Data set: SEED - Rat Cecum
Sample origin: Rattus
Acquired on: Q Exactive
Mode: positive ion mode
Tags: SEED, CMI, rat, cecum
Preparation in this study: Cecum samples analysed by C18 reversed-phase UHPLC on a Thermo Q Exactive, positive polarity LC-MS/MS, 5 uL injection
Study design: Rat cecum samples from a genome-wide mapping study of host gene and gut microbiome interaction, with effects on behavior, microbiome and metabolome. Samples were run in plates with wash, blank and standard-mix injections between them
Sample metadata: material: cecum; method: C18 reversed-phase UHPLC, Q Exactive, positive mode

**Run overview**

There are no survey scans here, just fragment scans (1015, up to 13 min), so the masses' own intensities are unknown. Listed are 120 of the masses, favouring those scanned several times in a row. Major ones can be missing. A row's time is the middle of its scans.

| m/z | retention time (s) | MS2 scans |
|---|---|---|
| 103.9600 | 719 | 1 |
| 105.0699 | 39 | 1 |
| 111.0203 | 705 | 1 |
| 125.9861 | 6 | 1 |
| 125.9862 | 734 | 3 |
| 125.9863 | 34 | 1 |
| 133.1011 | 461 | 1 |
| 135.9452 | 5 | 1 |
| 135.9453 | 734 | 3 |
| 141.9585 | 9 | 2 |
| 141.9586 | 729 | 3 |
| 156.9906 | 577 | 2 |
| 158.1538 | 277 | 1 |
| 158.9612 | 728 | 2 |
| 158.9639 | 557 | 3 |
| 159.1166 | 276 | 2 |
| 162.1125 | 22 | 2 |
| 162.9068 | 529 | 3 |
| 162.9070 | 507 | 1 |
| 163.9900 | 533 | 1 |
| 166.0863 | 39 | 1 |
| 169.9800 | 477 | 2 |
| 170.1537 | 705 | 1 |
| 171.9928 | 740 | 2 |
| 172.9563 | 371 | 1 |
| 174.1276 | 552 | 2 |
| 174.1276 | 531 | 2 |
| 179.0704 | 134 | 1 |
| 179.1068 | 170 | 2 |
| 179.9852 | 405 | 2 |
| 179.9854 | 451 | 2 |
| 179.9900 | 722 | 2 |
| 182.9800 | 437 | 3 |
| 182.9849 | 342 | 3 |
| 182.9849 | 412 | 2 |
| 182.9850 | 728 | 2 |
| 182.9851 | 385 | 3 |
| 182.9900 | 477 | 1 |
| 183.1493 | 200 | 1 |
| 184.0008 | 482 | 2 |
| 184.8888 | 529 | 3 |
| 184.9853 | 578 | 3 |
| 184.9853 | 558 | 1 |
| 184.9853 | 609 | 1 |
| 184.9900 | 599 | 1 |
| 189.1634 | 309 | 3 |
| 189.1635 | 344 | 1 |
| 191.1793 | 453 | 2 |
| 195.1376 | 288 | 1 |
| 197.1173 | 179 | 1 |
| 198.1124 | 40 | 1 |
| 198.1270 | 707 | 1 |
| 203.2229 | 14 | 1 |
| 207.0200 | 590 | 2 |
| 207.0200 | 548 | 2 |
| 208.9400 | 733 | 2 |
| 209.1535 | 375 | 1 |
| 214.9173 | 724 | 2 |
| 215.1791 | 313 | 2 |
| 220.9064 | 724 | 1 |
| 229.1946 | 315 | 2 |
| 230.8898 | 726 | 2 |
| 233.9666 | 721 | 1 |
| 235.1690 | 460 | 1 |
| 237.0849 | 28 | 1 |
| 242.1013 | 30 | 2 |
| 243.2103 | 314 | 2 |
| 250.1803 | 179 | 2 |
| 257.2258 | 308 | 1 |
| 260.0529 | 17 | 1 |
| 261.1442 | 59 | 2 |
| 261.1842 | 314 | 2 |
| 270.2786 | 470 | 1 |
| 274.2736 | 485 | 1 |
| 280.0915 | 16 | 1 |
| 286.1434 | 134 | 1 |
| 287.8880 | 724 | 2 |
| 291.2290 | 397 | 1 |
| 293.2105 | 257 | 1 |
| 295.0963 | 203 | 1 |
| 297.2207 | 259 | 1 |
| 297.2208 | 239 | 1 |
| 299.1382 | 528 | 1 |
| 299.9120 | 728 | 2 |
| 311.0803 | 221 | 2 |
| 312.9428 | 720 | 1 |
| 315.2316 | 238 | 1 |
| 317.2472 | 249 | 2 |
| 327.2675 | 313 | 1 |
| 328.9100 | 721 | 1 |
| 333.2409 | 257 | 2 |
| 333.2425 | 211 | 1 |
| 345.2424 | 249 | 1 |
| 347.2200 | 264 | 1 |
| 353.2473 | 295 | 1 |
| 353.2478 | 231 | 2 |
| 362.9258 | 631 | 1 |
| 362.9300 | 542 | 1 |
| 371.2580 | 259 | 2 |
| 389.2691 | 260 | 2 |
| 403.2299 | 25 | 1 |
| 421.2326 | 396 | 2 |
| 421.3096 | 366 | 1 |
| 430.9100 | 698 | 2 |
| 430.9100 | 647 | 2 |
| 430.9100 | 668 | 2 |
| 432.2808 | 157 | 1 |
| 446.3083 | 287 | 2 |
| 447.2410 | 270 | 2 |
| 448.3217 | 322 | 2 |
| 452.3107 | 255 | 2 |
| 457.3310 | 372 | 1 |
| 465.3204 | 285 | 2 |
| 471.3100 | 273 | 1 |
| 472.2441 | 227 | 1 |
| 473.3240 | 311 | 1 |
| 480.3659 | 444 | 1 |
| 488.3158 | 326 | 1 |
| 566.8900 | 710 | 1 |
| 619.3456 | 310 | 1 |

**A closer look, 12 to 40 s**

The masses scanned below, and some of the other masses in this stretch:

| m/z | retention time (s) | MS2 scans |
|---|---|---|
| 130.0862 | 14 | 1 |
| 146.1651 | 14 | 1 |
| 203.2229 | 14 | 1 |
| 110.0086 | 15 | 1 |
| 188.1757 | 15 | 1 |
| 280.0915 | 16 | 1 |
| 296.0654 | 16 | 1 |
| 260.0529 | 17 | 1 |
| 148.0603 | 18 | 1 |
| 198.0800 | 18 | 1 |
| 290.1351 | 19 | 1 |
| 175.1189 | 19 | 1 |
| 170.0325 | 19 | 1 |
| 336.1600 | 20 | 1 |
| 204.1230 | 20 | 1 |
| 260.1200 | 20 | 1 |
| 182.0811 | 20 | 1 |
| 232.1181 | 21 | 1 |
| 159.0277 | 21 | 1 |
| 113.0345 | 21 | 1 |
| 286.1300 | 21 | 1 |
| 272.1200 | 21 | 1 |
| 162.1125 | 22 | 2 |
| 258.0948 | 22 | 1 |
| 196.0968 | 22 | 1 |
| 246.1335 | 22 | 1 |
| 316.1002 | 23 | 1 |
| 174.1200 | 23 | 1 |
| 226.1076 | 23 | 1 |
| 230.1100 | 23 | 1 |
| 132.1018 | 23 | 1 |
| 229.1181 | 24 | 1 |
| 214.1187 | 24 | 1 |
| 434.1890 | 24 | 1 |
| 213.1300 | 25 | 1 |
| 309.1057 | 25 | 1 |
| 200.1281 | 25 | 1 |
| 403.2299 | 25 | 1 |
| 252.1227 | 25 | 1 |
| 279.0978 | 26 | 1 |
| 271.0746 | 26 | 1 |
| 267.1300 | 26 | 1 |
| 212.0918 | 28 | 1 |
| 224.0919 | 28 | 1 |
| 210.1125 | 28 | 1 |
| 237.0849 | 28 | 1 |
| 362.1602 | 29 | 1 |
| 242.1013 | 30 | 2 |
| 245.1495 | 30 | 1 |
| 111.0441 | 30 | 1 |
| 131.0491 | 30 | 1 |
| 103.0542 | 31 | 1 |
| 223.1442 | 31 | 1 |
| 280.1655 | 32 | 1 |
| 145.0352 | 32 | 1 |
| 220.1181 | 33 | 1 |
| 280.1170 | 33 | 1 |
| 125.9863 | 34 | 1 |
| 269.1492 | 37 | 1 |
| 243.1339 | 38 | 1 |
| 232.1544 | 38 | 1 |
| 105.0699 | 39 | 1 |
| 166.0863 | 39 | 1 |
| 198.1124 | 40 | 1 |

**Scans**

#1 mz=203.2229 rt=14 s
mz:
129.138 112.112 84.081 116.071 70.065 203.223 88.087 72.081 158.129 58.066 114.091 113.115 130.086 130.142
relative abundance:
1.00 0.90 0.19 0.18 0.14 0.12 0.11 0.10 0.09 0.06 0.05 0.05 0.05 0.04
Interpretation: Level 2: Spermine | C10H26N4 | [M+H]+ | NCCCNCCCCNCCCN. Class: Organonitrogen compounds.
Fragment ions: 203.223 = precursor; 129.138 = C7H17N2+ (loss of C3H10N2); 84.081 = C5H10N+; 72.081 = C4H10N+ (loss of C6H17N3); 70.065 = C4H8N+; 58.066 = C3H8N+ (loss of C7H19N3)

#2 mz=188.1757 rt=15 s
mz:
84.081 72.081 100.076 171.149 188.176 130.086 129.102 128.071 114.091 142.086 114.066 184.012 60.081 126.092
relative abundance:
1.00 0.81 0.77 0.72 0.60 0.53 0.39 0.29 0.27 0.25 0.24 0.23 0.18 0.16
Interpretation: Neutral formula C9H21N3O ([M+H]+); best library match N1-Acetylspermidine, SMILES CC(=O)NCCCNCCCCN.
Fragment ions: 188.176 = precursor; 171.149 = C9H19N2O+ (loss of NH3); 129.102 = C6H13N2O+ (loss of C3H9N); 114.091 = C6H12NO+ (loss of C3H10N2); 100.076 = C5H10NO+ (loss of C4H12N2); 84.081 = C5H10N+ (loss of C4H12N2O); 72.081 = C4H10N+ (loss of C5H12N2O); 60.081 = C3H10N+ (loss of C6H12N2O)

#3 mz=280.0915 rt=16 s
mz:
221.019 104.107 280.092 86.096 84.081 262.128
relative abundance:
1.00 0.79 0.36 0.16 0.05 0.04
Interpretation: [M+Na]+ of C8H20NO6P: Glycero-3-phosphocholine, C[N+](C)(C)CCOP(=O)([O-])OCC(O)CO. (p = 0.97). Likely class: Glycerophospholipids.
Candidates for C8H20NO6P [M+Na]+, with the chance of each: Glycero-3-phosphocholine, C[N+](C)(C)CCOP(=O)([O-])OCC(O)CO 0.97; other 0.03
Fragment ions: 280.092 = precursor; 221.019 = C5H11NaO6P+ (loss of C3H9N); 104.107 = C5H14NO+ choline; 86.096 = C5H12N+ (loss of C3H8NaO6P); 84.081 = C5H10N+

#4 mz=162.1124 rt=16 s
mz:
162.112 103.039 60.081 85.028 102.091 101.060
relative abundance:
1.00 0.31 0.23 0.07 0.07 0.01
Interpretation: Ion formula C7H16NO3+; adduct and structure open. (p = 1.00).
Fragment ions: 162.112 = precursor; 103.039 = C4H7O3+ (loss of C3H9N); 102.091 = C5H12NO+ (loss of C2H4O2); 101.060 = C5H9O2+ (loss of C2H7NO); 85.028 = C4H5O2+; 60.081 = C3H10N+ (loss of C4H6O3)

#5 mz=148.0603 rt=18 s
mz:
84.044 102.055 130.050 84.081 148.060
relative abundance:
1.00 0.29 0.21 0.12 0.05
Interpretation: glutamic acid, C5H9NO4, [M+H]+, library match (level 2). SMILES O=C(O)CCC(N)C(=O)O Regioisomers cannot be ruled out by MS2. (Carboxylic acids and derivatives).
Fragment ions: 148.060 = precursor; 130.050 = C5H8NO3+ (loss of H2O); 102.055 = C4H8NO2+ (loss of CH2O2); 84.044 = C4H6NO+ (loss of CH2O2 + H2O)

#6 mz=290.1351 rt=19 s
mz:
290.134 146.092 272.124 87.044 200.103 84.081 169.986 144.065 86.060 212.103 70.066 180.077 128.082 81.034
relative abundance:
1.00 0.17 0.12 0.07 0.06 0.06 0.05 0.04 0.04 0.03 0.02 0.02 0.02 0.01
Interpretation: Ion formula C11H20N3O6+; adduct and structure open. (p = 0.93).
Fragment ions: 290.134 = precursor; 272.124 = C11H18N3O5+ (loss of H2O); 212.103 = C9H14N3O3+ (loss of C2H6O3); 200.103 = C8H14N3O3+ (loss of C3H6O3); 180.077 = C8H10N3O2+; 146.092 = C5H12N3O2+ (loss of C6H8O4); 144.065 = C6H10NO3+ (loss of C5H10N2O3); 128.082 = C5H10N3O+ (loss of C6H10O5); 87.044 = C4H7O2+; 86.060 = C4H8NO+; 84.081 = C5H10N+; 81.034 = C5H5O+; 70.066 = C4H8N+

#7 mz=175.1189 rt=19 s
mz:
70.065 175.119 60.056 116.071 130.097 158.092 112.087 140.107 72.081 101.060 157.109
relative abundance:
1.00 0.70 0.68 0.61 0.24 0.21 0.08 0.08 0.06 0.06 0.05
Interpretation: [M+H]+ of Arginine (C6H14N4O2); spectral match. N=C(N)NCCCC(N)C(=O)O No standard was run, so an isomer is possible. Compound class: Carboxylic acids and derivatives.
Fragment ions: 175.119 = precursor; 158.092 = C6H12N3O2+ (loss of NH3); 157.109 = C6H13N4O+ (loss of H2O); 130.097 = C5H12N3O+ (loss of CH3NO); 116.071 = C5H10NO2+ (loss of CH5N3); 112.087 = C5H10N3+ (loss of CH5NO2); 72.081 = C4H10N+ (loss of C2H5N3O2); 70.065 = C4H8N+ (loss of C2H7N3O2)

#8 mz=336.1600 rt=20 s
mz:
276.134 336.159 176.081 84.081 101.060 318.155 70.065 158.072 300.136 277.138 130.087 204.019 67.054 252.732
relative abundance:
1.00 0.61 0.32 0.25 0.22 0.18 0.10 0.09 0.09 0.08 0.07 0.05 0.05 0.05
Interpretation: Small ions: 130.087 C6H12NO2+, 101.060 C5H9O2+, 84.081 C5H10N+, 70.065 C4H8N+, 67.054 C5H7+. Often a marker: 84.081 (lysine or pipecolate immonium); isomers are possible.

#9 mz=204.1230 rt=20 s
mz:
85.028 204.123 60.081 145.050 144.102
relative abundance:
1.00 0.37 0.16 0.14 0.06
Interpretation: Ion formula C9H18NO4+; adduct and structure open. (p = 1.00).
Fragment ions: 204.123 = precursor; 145.050 = C6H9O4+ (loss of C3H9N); 144.102 = C7H14NO2+ (loss of C2H4O2); 85.028 = C4H5O2+ (loss of C5H13NO2); 60.081 = C3H10N+ (loss of C6H8O4)

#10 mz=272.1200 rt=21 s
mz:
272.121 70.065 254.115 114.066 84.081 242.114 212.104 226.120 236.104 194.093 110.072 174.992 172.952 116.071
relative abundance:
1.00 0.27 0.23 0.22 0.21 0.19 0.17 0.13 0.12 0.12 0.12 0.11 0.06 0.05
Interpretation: Small ions: 114.066 C4H8N3O+, 84.081 C5H10N+, 70.065 C4H8N+. Often a marker: 84.081 (lysine or pipecolate immonium), 70.065 (proline immonium); isomers are possible.

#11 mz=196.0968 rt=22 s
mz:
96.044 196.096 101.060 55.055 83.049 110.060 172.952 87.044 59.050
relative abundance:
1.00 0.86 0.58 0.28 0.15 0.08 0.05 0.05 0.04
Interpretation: Ion formula C10H14NO3+; adduct and structure open. (p = 0.99).
Fragment ions: 196.096 = precursor; 110.060 = C6H8NO+ (loss of C4H6O2); 101.060 = C5H9O2+ (loss of C5H5NO); 96.044 = C5H6NO+ (loss of C5H8O2); 87.044 = C4H7O2+ (loss of C6H7NO); 83.049 = C5H7O+ (loss of C5H7NO2); 59.050 = C3H7O+ (loss of C7H7NO2); 55.055 = C4H7+ (loss of C6H7NO3)

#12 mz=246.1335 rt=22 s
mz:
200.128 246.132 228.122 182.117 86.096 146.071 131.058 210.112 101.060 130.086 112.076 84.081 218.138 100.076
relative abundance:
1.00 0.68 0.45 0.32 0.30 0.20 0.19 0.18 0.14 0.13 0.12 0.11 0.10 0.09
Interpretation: Ion formula C11H20NO5+; adduct and structure open. (p = 1.00).
Fragment ions: 246.132 = precursor; 228.122 = C11H18NO4+ (loss of H2O); 218.138 = C10H20NO4+ (loss of CO); 210.112 = C11H16NO3+ (loss of 2 H2O); 200.128 = C10H18NO3+ (loss of CH2O2); 182.117 = C10H16NO2+ (loss of CH2O2 + H2O); 130.086 = C6H12NO2+ (loss of C5H8O3); 112.076 = C6H10NO+ (loss of C5H10O4); 101.060 = C5H9O2+ (loss of C6H11NO3); 100.076 = C5H10NO+ (loss of C6H10O4); 86.096 = C5H12N+ (loss of C6H8O5); 84.081 = C5H10N+ (loss of C6H10O5)

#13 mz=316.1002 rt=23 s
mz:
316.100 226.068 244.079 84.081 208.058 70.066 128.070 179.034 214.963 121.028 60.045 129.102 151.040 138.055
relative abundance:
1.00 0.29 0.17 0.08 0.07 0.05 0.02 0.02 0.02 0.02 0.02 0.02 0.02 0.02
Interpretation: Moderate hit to N-Acetylmuramic Acid, CC(=O)NC1C(O)OC(CO)C(O)C1OC(C)C(=O)O; C11H19NO8 as [M+Na]+. The formula is firmer than the structure.
Fragment ions: 316.100 = precursor; 244.079 = C8H15NNaO6+ (loss of C3H4O2); 226.068 = C8H13NNaO5+ (loss of C3H6O3); 208.058 = C8H11NNaO4+ (loss of C3H8O4); 138.055 = C7H8NO2+; 60.045 = C2H6NO+

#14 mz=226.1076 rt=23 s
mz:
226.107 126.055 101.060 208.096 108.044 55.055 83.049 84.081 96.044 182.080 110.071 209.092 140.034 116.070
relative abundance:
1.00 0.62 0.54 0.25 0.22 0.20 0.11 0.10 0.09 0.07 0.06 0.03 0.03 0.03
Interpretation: Ion C11H16NO4+, likely [M+H]+ of C11H15NO4; structure open. (p = 0.84).
Fragment ions: 226.107 = precursor; 208.096 = C11H14NO3+ (loss of H2O); 182.080 = C9H12NO3+ (loss of C2H4O); 140.034 = C6H6NO3+ (loss of C5H10O); 126.055 = C6H8NO2+ (loss of C5H8O2); 116.070 = C5H10NO2+ (loss of C6H6O2); 108.044 = C6H6NO+ (loss of C5H10O3); 101.060 = C5H9O2+ (loss of C6H7NO2); 96.044 = C5H6NO+ (loss of C6H10O3); 84.081 = C5H10N+ (loss of C6H6O4); 83.049 = C5H7O+ (loss of C6H9NO3); 55.055 = C4H7+ (loss of C7H9NO4)

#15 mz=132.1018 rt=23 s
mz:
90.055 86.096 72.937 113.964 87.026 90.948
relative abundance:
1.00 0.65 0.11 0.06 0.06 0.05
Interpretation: Ion C6H14NO2+, likely [M+H]+ of C6H13NO2; structure open. (p = 0.99). Likely class: Carboxylic acids and derivatives.
Candidates for C6H13NO2 [M+H]+, with the chance of each: 2-(propan-2-ylamino)propanoic acid, CC(C)NC(C)C(=O)O 0.26; Leucine, CC(C)CC(N)C(=O)O 0.07; other 0.67
Fragment ions: 90.055 = C3H8NO2+ (loss of C3H6); 86.096 = C5H12N+ (loss of CH2O2)

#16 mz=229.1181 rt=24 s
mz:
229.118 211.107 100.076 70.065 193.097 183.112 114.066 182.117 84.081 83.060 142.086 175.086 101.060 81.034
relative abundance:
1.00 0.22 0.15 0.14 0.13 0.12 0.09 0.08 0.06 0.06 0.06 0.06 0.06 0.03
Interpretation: Ion formula C10H17N2O4+; adduct and structure open. (p = 0.99).
Fragment ions: 229.118 = precursor; 211.107 = C10H15N2O3+ (loss of H2O); 193.097 = C10H13N2O2+ (loss of 2 H2O); 183.112 = C9H15N2O2+ (loss of CH2O2); 175.086 = C10H11N2O+ (loss of 3 H2O); 142.086 = C7H12NO2+ (loss of C3H5NO2); 101.060 = C5H9O2+ (loss of C5H8N2O2); 100.076 = C5H10NO+ (loss of C5H7NO3); 84.081 = C5H10N+ (loss of C5H7NO4); 83.060 = C4H7N2+ (loss of C6H10O4); 81.034 = C5H5O+ (loss of C5H12N2O3); 70.065 = C4H8N+ (loss of C6H9NO4)

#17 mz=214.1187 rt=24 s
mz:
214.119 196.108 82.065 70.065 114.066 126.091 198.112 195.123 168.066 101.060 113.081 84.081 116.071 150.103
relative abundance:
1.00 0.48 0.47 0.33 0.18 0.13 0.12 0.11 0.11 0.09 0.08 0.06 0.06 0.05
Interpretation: Ion formula C9H16N3O3+; adduct and structure open. (p = 0.99).
Fragment ions: 214.119 = precursor; 196.108 = C9H14N3O2+ (loss of H2O); 168.066 = C8H10NO3+ (loss of CH6N2); 150.103 = C8H12N3+ (loss of CH2O2 + H2O); 126.091 = C7H12NO+ (loss of C2H4N2O2); 114.066 = C4H8N3O+ (loss of C5H8O2); 101.060 = C5H9O2+ (loss of C4H7N3O); 84.081 = C5H10N+ (loss of C4H6N2O3); 82.065 = C5H8N+ (loss of C4H8N2O3); 70.065 = C4H8N+ (loss of C5H8N2O3)

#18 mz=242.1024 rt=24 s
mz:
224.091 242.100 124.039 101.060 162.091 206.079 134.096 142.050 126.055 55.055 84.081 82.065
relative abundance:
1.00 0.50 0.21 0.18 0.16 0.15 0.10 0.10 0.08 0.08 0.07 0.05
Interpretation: Ion C11H16NO5+, likely [M+H]+ of C11H15NO5; structure open. (p = 0.95).
Fragment ions: 242.100 = precursor; 224.091 = C11H14NO4+ (loss of H2O); 162.091 = C10H12NO+ (loss of CH4O4); 142.050 = C6H8NO3+ (loss of C5H8O2); 134.096 = C9H12N+ (loss of C2H4O5); 126.055 = C6H8NO2+ (loss of C5H8O3); 124.039 = C6H6NO2+ (loss of C5H10O3); 101.060 = C5H9O2+ (loss of C6H7NO3); 84.081 = C5H10N+ (loss of C6H6O5); 82.065 = C5H8N+ (loss of C6H8O5); 55.055 = C4H7+ (loss of C7H9NO5)

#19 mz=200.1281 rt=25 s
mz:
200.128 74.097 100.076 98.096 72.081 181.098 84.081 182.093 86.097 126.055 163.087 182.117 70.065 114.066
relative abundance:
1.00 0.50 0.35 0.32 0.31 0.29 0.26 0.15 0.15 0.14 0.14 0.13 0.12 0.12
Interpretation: Ion formula C10H18NO3+; adduct and structure open. (p = 0.98).
Fragment ions: 200.128 = precursor; 182.117 = C10H16NO2+ (loss of H2O); 182.093 = C10H14O3+•; 126.055 = C6H8NO2+ (loss of C4H10O); 100.076 = C5H10NO+ (loss of C5H8O2); 98.096 = C6H12N+ (loss of C4H6O3); 86.097 = C5H12N+ (loss of C5H6O3); 84.081 = C5H10N+ (loss of C5H8O3); 74.097 = C4H12N+ (loss of C6H6O3); 72.081 = C4H10N+ (loss of C6H8O3); 70.065 = C4H8N+ (loss of C6H10O3)

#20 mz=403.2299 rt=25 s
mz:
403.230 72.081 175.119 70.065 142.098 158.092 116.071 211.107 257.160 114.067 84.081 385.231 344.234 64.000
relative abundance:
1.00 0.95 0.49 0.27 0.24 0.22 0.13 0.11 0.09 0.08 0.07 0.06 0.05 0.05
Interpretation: Ion C16H31N6O6+, likely [M+H]+ of C16H30N6O6; structure open. (p = 0.97). Likely class: Polypeptides.
Fragment ions: 403.230 = precursor; 257.160 = C11H21N4O3+ (loss of C5H10N2O3); 211.107 = C10H15N2O3+ (loss of C6H16N4O3); 175.119 = C6H15N4O2+; 158.092 = C6H12N3O2+; 142.098 = C6H12N3O+; 116.071 = C5H10NO2+; 114.067 = C4H8N3O+; 84.081 = C5H10N+; 72.081 = C4H10N+; 70.065 = C4H8N+

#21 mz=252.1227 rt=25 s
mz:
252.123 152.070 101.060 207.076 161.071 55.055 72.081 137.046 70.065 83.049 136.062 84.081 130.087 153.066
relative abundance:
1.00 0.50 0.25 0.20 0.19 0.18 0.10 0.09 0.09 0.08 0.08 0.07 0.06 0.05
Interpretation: Ion formula C13H18NO4+; adduct and structure open. (p = 0.99).
Fragment ions: 252.123 = precursor; 152.070 = C8H10NO2+ (loss of C5H8O2); 130.087 = C6H12NO2+ (loss of C7H6O2); 101.060 = C5H9O2+ (loss of C8H9NO2); 84.081 = C5H10N+ (loss of C8H8O4); 83.049 = C5H7O+ (loss of C8H11NO3); 72.081 = C4H10N+ (loss of C9H8O4); 70.065 = C4H8N+ (loss of C9H10O4); 55.055 = C4H7+ (loss of C9H11NO4)

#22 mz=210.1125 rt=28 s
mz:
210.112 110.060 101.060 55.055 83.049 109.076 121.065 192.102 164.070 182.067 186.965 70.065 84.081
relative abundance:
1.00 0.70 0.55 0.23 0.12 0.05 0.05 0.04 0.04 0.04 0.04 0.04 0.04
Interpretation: Ion formula C11H16NO3+; adduct and structure open. (p = 0.99).
Candidates for C11H15NO3 [M+H]+, with the chance of each: 5-(4-methyl-2-oxo-1-pyridinyl)pentanoic acid, Cc1ccn(CCCCC(=O)O)c(=O)c1 0.06; 5-(3-methyl-2-oxo-1-pyridinyl)pentanoic acid, Cc1cccn(CCCCC(=O)O)c1=O 0.04; other 0.90
Fragment ions: 210.112 = precursor; 192.102 = C11H14NO2+ (loss of H2O); 164.070 = C9H10NO2+ (loss of C2H6O); 121.065 = C8H9O+ (loss of C3H7NO2); 110.060 = C6H8NO+ (loss of C5H8O2); 101.060 = C5H9O2+ (loss of C6H7NO); 84.081 = C5H10N+ (loss of C6H6O3); 83.049 = C5H7O+ (loss of C6H9NO2); 70.065 = C4H8N+ (loss of C7H8O3); 55.055 = C4H7+ (loss of C7H9NO3)

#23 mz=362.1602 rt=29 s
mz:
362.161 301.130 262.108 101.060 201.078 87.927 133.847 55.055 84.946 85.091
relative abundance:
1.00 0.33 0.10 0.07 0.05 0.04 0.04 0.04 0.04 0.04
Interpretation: Tentative formulas, best first: C19H24NO6+ 0.64. If C19H24NO6+: fragment formulas: 262.108 C14H16NO4+, 101.060 C5H9O2+, 55.055 C4H7+.

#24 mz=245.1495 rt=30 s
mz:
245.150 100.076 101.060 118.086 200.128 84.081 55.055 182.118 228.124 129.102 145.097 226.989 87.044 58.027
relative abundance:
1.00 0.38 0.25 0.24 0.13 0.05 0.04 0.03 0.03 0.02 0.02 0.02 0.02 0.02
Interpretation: Ion formula C11H21N2O4+; adduct and structure open. (p = 1.00). Likely class: Carboxylic acids and derivatives.
Fragment ions: 245.150 = precursor; 200.128 = C10H18NO3+ (loss of CH3NO); 182.118 = C10H16NO2+ (loss of CH5NO2); 145.097 = C6H13N2O2+ (loss of C5H8O2); 129.102 = C6H13N2O+ (loss of C5H8O3); 118.086 = C5H12NO2+ (loss of C6H9NO2); 101.060 = C5H9O2+ (loss of C6H12N2O2); 100.076 = C5H10NO+ (loss of C6H11NO3); 87.044 = C4H7O2+ (loss of C7H14N2O2); 84.081 = C5H10N+ (loss of C6H11NO4); 55.055 = C4H7+ (loss of C7H14N2O4)

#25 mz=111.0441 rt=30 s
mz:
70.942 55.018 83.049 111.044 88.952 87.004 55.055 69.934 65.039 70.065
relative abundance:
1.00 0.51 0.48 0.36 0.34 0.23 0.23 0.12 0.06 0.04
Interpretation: Ion C6H7O2+, likely [M+H]+ of C6H6O2; structure open.

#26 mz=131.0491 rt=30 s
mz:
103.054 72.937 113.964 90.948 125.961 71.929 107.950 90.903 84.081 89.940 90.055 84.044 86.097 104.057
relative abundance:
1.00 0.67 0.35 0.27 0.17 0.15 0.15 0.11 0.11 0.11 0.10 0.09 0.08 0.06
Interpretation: Precursor loses CO to 103.054. Small ions: 103.054 C8H7+, 84.081 C5H10N+.

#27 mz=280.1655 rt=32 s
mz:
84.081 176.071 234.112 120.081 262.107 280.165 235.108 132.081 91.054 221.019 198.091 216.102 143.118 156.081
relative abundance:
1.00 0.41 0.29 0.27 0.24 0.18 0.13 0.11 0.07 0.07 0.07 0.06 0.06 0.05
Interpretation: Ion formula C14H22N3O3+; adduct and structure open. (p = 0.98).
Fragment ions: 280.165 = precursor; 235.108 = C12H15N2O3+ (loss of C2H7N); 234.112 = C13H16NO3+ (loss of CH6N2); 216.102 = C13H14NO2+; 198.091 = C13H12NO+; 176.071 = C10H10NO2+ (loss of C4H12N2O); 156.081 = C11H10N+; 143.118 = C7H15N2O+ (loss of C7H7NO2); 132.081 = C9H10N+ (loss of C5H12N2O3); 120.081 = C8H10N+ (loss of C6H12N2O3); 91.054 = C7H7+ (loss of C7H15N3O3); 84.081 = C5H10N+ (loss of C9H12N2O3)

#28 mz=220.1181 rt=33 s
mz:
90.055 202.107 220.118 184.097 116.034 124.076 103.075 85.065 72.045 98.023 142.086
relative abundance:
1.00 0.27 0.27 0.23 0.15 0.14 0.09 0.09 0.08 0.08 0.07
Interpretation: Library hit: pantothenic acid; C9H17NO5; [M+H]+; CC(C)(CO)C(O)C(=O)NCCC(=O)O.
Fragment ions: 220.118 = precursor; 202.107 = C9H16NO4+ (loss of H2O); 184.097 = C9H14NO3+ (loss of 2 H2O); 142.086 = C7H12NO2+ (loss of C2H6O3); 124.076 = C7H10NO+; 116.034 = C4H6NO3+ (loss of C5H12O2); 103.075 = C5H11O2+ (loss of C4H7NO3); 98.023 = C4H4NO2+; 90.055 = C3H8NO2+ (loss of C6H10O3); 85.065 = C5H9O+ (loss of C4H9NO4); 72.045 = C3H6NO+ (loss of C6H12O4)

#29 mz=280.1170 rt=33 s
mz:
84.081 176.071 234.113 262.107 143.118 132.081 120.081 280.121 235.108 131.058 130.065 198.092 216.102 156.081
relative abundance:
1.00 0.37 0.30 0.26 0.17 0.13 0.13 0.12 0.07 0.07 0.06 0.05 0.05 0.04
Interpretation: Ion formula C14H18NO5+; adduct and structure open. (p = 0.93).
Fragment ions: 280.121 = precursor; 262.107 = C14H16NO4+ (loss of H2O); 234.113 = C13H16NO3+ (loss of CH2O2); 216.102 = C13H14NO2+ (loss of CH2O2 + H2O); 198.092 = C13H12NO+; 176.071 = C10H10NO2+ (loss of C4H8O3); 156.081 = C11H10N+ (loss of C3H8O5); 132.081 = C9H10N+ (loss of C5H8O5); 130.065 = C9H8N+ (loss of C5H10O5); 120.081 = C8H10N+ (loss of C6H8O5); 84.081 = C5H10N+ (loss of C9H8O5)

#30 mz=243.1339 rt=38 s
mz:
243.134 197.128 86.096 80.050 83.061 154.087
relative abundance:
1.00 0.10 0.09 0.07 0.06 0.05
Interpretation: Ion C11H19N2O4+, likely [M+H]+ of C11H18N2O4; structure open. (p = 0.89). Likely class: Carboxylic acids and derivatives.
Fragment ions: 243.134 = precursor; 197.128 = C10H17N2O2+ (loss of CH2O2); 154.087 = C8H12NO2+ (loss of C3H7NO2); 86.096 = C5H12N+ (loss of C6H7NO4); 83.061 = C4H7N2+ (loss of C7H12O4); 80.050 = C5H6N+ (loss of C6H13NO4)

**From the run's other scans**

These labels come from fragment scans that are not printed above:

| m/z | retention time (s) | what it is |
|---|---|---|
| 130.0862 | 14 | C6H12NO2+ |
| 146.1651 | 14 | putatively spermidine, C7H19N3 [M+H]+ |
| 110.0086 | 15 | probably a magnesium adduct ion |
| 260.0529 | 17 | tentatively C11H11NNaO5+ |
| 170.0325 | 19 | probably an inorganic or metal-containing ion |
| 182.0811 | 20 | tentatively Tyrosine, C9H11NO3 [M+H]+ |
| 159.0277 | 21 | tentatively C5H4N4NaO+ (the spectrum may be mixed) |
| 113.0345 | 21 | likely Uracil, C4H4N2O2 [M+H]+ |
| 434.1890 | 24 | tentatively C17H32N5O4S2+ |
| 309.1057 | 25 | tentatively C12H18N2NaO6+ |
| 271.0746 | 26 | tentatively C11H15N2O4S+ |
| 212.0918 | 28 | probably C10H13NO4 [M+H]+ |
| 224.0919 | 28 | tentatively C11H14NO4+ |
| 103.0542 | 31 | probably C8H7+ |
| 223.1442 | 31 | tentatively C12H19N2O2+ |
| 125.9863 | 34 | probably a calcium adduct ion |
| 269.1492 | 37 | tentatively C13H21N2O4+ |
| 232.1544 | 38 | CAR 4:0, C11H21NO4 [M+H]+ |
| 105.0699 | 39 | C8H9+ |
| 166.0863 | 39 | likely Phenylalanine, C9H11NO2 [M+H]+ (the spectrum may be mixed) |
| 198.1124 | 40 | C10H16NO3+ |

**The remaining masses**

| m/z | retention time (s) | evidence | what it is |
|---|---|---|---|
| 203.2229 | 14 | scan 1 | putatively Spermine, C10H26N4 [M+H]+ |
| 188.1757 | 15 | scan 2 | putatively N1-Acetylspermidine, C9H21N3O [M+H]+ |
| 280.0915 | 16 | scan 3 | Glycero-3-phosphocholine, C8H20NO6P [M+Na]+ |
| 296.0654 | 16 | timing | probably [M+K]+ of the molecule that gives 280.0915 (Glycero-3-phosphocholine) |
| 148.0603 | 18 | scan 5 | putatively glutamic acid, C5H9NO4 [M+H]+ |
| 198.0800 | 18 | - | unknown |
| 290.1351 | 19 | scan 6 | C11H20N3O6+ |
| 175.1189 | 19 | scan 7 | putatively Arginine, C6H14N4O2 [M+H]+ |
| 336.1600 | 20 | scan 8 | unknown |
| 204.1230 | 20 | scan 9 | C9H18NO4+ |
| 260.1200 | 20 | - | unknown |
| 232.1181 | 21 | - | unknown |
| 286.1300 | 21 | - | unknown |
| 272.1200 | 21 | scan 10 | unknown |
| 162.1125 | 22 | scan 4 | C7H16NO3+ |
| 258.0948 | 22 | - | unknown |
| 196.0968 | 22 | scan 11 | C10H14NO3+ |
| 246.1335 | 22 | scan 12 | C11H20NO5+ |
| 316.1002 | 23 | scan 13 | tentatively N-Acetylmuramic Acid or an isomer, C11H19NO8 [M+Na]+ |
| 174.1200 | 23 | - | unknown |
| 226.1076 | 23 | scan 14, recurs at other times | probably C11H15NO4 [M+H]+ (perhaps background, or a peak's tail) |
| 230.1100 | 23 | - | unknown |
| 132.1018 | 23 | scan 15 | probably C6H13NO2 [M+H]+ |
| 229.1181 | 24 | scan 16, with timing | probably [M+NH4]+ of the molecule that gives 212.0918 (C10H13NO4) |
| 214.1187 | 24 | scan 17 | C9H16N3O3+ |
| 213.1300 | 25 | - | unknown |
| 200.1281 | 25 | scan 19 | C10H18NO3+ |
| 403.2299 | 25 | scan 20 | probably C16H30N6O6 [M+H]+ |
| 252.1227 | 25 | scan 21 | C13H18NO4+ |
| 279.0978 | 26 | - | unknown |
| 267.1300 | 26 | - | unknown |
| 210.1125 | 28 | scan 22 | C11H16NO3+ |
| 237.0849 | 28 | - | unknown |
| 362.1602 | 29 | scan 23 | unknown |
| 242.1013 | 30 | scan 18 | probably C11H15NO5 [M+H]+ |
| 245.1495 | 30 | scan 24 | C11H21N2O4+ |
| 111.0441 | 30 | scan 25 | probably C6H6O2 [M+H]+ |
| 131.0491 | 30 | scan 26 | unknown |
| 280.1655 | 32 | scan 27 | C14H22N3O3+ |
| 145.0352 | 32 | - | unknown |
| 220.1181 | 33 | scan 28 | putatively pantothenic acid, C9H17NO5 [M+H]+ |
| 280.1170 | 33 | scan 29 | C14H18NO5+ |
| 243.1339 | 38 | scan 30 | probably C11H18N2O4 [M+H]+ |

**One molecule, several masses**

- At 16 s, 2 masses probably come from one molecule, Glycero-3-phosphocholine (C8H20NO6P): 280.0915 [M+Na]+ and 296.0654 [M+K]+.
- At 28 s, 2 masses probably come from one molecule, C10H13NO4: 212.0918 [M+H]+ and 229.1181 [M+NH4]+.